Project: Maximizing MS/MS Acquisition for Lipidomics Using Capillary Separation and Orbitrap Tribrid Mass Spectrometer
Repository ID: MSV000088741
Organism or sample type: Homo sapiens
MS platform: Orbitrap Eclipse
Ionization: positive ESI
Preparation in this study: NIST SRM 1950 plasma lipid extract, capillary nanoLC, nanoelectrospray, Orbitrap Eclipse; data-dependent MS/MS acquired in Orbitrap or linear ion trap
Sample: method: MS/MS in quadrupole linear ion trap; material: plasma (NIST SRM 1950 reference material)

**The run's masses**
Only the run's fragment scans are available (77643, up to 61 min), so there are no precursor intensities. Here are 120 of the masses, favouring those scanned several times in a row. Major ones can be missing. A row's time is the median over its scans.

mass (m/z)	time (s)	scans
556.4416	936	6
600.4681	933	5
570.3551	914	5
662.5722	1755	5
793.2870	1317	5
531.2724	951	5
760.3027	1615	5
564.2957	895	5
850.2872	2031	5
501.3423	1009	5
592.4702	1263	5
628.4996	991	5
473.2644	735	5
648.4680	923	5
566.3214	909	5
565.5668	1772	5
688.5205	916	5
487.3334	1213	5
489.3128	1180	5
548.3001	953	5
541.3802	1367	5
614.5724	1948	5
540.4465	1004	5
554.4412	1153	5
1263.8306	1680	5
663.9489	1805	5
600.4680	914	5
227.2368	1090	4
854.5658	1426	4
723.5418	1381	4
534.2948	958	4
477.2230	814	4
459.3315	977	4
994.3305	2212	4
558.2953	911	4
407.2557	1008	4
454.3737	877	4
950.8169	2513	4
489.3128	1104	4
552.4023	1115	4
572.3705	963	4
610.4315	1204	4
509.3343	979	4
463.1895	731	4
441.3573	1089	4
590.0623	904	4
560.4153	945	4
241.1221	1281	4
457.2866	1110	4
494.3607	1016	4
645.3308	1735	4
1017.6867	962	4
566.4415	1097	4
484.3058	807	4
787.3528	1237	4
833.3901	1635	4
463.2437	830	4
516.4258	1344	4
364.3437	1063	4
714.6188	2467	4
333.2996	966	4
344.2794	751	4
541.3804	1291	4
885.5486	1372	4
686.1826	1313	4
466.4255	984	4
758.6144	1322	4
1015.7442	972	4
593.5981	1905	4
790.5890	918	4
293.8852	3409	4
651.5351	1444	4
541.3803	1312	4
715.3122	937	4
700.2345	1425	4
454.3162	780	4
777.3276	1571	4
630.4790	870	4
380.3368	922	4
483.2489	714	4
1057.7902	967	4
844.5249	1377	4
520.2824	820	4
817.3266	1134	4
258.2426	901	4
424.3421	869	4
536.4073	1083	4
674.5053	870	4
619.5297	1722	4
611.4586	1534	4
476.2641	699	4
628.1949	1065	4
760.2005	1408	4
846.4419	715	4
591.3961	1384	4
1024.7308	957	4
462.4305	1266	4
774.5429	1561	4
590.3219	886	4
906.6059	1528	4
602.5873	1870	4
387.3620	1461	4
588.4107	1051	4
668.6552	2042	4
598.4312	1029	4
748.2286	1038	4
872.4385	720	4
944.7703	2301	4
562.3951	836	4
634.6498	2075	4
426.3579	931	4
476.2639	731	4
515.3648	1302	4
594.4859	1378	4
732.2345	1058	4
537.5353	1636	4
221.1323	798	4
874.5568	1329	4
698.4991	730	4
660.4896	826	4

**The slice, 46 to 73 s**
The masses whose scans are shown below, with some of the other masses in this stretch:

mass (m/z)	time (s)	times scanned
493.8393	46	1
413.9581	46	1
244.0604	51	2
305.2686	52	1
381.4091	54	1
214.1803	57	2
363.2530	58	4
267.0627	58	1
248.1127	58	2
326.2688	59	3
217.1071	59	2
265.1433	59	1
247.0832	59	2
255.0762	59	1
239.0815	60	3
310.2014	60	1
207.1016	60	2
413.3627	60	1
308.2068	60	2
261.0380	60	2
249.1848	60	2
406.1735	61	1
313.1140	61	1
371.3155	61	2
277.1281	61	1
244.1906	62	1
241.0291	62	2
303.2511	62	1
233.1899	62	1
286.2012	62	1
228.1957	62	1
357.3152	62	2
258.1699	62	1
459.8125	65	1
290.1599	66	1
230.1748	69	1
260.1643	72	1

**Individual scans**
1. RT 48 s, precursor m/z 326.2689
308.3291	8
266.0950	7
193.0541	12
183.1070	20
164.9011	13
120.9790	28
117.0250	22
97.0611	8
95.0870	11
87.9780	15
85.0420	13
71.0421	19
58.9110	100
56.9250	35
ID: Best ion formula, uncertain: C19H36NO3+. Some main peaks are unassigned, so the spectrum may be mixed.

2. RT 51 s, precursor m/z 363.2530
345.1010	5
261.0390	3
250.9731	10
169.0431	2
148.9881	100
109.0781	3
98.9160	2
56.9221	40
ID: Best ion formula, uncertain: C22H35O4+. Some main peaks are unassigned, so the spectrum may be mixed.

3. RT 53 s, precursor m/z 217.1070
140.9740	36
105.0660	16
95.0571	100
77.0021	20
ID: Best ion formula, uncertain: C10H17O5+. Another ion of the same compound would help confirm this. Some main peaks are unassigned, so the spectrum may be mixed.

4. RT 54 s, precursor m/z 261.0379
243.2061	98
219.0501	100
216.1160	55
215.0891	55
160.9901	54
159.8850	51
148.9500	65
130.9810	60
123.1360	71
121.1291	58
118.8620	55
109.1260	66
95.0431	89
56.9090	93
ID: Not annotated.

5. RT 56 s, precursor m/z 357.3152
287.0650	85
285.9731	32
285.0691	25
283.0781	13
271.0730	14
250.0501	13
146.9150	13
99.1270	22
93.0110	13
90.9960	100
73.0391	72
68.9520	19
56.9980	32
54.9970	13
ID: No annotation.

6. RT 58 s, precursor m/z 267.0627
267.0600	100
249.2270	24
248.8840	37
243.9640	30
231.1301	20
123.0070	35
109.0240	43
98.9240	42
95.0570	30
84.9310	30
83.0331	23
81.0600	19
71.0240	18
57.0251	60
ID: No confident match or formula.

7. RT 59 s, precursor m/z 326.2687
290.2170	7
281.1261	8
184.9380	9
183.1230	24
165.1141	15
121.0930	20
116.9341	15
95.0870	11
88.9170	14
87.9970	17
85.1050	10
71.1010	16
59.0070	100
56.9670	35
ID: Best ion formula, uncertain: C19H36NO3+. Some main peaks are unassigned, so the spectrum may be mixed.

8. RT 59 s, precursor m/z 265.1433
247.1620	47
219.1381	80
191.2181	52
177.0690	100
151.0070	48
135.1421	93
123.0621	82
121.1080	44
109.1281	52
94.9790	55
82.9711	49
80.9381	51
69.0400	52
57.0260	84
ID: Best ion formula, uncertain: C15H21O4+. Some main peaks are unassigned, so the spectrum may be mixed.

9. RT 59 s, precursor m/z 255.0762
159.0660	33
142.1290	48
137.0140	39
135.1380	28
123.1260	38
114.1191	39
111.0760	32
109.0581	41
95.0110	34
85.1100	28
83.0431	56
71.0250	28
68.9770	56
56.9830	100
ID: No annotation.

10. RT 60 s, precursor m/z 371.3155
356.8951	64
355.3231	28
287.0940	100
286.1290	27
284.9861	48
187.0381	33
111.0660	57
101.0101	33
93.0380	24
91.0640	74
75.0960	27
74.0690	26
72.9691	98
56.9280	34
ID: Best ion formula, uncertain: C22H43O4+. Some main peaks are unassigned, so the spectrum may be mixed.

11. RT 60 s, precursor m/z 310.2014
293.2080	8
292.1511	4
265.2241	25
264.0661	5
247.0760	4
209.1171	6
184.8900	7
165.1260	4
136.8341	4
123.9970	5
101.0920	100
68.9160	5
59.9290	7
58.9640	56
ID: Best ion formula, uncertain: C17H28NO4+. Some main peaks are unassigned, so the spectrum may be mixed.

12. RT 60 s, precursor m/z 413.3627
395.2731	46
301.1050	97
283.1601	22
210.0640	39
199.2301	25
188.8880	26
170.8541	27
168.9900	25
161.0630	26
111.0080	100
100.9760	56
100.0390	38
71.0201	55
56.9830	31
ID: Best ion formula, uncertain: C25H49O4+.

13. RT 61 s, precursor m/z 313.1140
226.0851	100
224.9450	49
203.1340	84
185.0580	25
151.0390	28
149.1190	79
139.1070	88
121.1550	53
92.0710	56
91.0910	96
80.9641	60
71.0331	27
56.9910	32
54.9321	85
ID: Unassigned.

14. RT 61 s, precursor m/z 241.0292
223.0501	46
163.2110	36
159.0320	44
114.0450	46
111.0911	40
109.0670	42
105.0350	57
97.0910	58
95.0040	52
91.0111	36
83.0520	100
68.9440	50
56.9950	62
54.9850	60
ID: Unassigned.

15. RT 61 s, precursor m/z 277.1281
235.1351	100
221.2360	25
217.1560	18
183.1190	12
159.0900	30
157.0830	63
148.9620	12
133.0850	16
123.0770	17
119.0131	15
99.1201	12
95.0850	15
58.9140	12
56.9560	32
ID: Best ion formula, uncertain: C12H21O7+. Some main peaks are unassigned, so the spectrum may be mixed.

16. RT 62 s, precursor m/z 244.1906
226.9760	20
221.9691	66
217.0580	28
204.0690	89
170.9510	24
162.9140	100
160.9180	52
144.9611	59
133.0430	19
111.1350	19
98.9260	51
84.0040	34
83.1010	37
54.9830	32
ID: Best ion formula, uncertain: C13H26NO3+. Some main peaks are unassigned, so the spectrum may be mixed.

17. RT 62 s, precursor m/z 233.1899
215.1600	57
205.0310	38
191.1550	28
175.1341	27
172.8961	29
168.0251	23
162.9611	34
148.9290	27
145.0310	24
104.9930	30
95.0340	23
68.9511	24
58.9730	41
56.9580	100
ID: No confident match or formula.

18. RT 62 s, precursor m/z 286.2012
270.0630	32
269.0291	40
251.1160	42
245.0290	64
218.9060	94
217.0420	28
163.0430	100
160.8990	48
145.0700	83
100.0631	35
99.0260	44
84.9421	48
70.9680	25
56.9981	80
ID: No annotation.

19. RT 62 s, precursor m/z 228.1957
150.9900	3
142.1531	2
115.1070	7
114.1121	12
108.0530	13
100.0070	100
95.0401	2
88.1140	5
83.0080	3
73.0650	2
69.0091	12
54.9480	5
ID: Best ion formula, uncertain: C13H26NO2+. Some main peaks are unassigned, so the spectrum may be mixed.

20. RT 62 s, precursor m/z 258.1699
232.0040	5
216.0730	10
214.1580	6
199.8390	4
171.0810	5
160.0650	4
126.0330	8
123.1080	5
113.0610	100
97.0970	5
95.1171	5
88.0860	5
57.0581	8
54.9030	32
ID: Best ion formula, uncertain: C13H24NO4+.

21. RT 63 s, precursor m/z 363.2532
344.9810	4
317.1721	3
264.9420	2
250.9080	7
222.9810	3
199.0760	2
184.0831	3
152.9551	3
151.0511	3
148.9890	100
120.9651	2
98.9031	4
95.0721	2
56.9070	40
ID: Best ion formula, uncertain: C22H35O4+. A better scan would help confirm this. Some main peaks are unassigned, so the spectrum may be mixed.

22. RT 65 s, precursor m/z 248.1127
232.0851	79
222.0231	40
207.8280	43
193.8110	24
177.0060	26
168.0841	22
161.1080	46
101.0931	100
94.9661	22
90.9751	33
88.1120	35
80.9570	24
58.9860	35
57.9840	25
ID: Not annotated.

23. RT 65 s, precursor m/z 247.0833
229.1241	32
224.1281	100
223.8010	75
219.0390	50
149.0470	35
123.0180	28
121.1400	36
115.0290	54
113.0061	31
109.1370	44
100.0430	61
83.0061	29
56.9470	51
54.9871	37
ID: No confident match or formula.

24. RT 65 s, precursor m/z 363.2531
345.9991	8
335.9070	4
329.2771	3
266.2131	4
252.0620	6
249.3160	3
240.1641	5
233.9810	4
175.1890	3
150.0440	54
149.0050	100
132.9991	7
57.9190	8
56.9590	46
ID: Best ion formula, uncertain: C22H35O4+. A better scan would help confirm this. Some main peaks are unassigned, so the spectrum may be mixed.

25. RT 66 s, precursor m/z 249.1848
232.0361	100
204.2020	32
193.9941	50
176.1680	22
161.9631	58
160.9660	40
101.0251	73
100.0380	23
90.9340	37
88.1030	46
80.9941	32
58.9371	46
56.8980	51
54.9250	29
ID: Best ion formula, uncertain: C16H25O2+. Some main peaks are unassigned, so the spectrum may be mixed.

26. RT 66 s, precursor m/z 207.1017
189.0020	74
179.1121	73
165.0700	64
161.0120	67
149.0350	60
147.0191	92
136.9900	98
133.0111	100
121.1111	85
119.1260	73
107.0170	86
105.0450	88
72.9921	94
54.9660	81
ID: Best ion formula, uncertain: C12H15O3+. Another ion of the same compound would help confirm this. Some main peaks are unassigned, so the spectrum may be mixed.

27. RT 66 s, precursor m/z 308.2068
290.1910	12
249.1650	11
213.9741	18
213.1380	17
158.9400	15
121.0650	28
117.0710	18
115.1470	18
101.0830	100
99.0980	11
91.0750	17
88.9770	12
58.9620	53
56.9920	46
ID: Not annotated.

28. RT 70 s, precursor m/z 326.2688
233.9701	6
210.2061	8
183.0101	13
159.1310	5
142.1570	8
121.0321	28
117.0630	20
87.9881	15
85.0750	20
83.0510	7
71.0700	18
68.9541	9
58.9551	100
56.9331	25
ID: Best ion formula, uncertain: C19H36NO3+. Some main peaks are unassigned, so the spectrum may be mixed.

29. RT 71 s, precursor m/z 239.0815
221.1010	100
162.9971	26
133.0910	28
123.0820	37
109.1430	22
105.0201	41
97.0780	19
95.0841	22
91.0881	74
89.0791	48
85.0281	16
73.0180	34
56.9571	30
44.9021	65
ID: No confident match or formula.

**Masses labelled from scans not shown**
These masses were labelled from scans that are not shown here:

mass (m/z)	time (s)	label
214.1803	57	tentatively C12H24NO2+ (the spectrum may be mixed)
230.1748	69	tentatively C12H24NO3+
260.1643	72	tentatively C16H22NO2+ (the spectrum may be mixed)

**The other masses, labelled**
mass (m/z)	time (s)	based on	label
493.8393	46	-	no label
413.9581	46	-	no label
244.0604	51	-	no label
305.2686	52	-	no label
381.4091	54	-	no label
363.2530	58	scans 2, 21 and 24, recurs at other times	tentatively C22H35O4+ (the spectrum may be mixed) (perhaps background, or a peak's tail)
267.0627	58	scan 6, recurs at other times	no label (perhaps background, or a peak's tail)
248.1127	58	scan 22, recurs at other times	no label (perhaps background, or a peak's tail)
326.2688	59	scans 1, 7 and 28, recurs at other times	tentatively C19H36NO3+ (the spectrum may be mixed) (perhaps background, or a peak's tail)
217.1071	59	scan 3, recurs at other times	tentatively C10H17O5+ (the spectrum may be mixed) (perhaps background, or a peak's tail)
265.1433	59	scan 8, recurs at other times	tentatively C15H21O4+ (the spectrum may be mixed) (perhaps background, or a peak's tail)
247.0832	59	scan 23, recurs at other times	no label (perhaps background, or a peak's tail)
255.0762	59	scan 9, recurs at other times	no label (perhaps background, or a peak's tail)
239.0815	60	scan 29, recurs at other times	no label (perhaps background, or a peak's tail)
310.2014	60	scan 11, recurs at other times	tentatively C17H28NO4+ (the spectrum may be mixed) (perhaps background, or a peak's tail)
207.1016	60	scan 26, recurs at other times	tentatively C12H15O3+ (the spectrum may be mixed) (perhaps background, or a peak's tail)
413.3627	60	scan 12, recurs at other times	tentatively C25H49O4+ (perhaps background, or a peak's tail)
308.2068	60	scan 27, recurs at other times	no label (perhaps background, or a peak's tail)
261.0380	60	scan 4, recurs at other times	no label (perhaps background, or a peak's tail)
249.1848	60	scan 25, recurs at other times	tentatively C16H25O2+ (the spectrum may be mixed) (perhaps background, or a peak's tail)
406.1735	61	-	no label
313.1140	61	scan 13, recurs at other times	no label (perhaps background, or a peak's tail)
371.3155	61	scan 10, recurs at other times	tentatively C22H43O4+ (the spectrum may be mixed) (perhaps background, or a peak's tail)
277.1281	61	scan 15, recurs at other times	tentatively C12H21O7+ (the spectrum may be mixed) (perhaps background, or a peak's tail)
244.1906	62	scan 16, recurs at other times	tentatively C13H26NO3+ (the spectrum may be mixed) (perhaps background, or a peak's tail)
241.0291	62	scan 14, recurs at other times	no label (perhaps background, or a peak's tail)
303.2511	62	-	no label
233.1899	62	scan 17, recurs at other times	no label (perhaps background, or a peak's tail)
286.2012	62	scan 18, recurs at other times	no label (perhaps background, or a peak's tail)
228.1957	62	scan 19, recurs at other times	tentatively C13H26NO2+ (the spectrum may be mixed) (perhaps background, or a peak's tail)
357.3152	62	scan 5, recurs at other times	no label (perhaps background, or a peak's tail)
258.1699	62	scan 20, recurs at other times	tentatively C13H24NO4+ (perhaps background, or a peak's tail)
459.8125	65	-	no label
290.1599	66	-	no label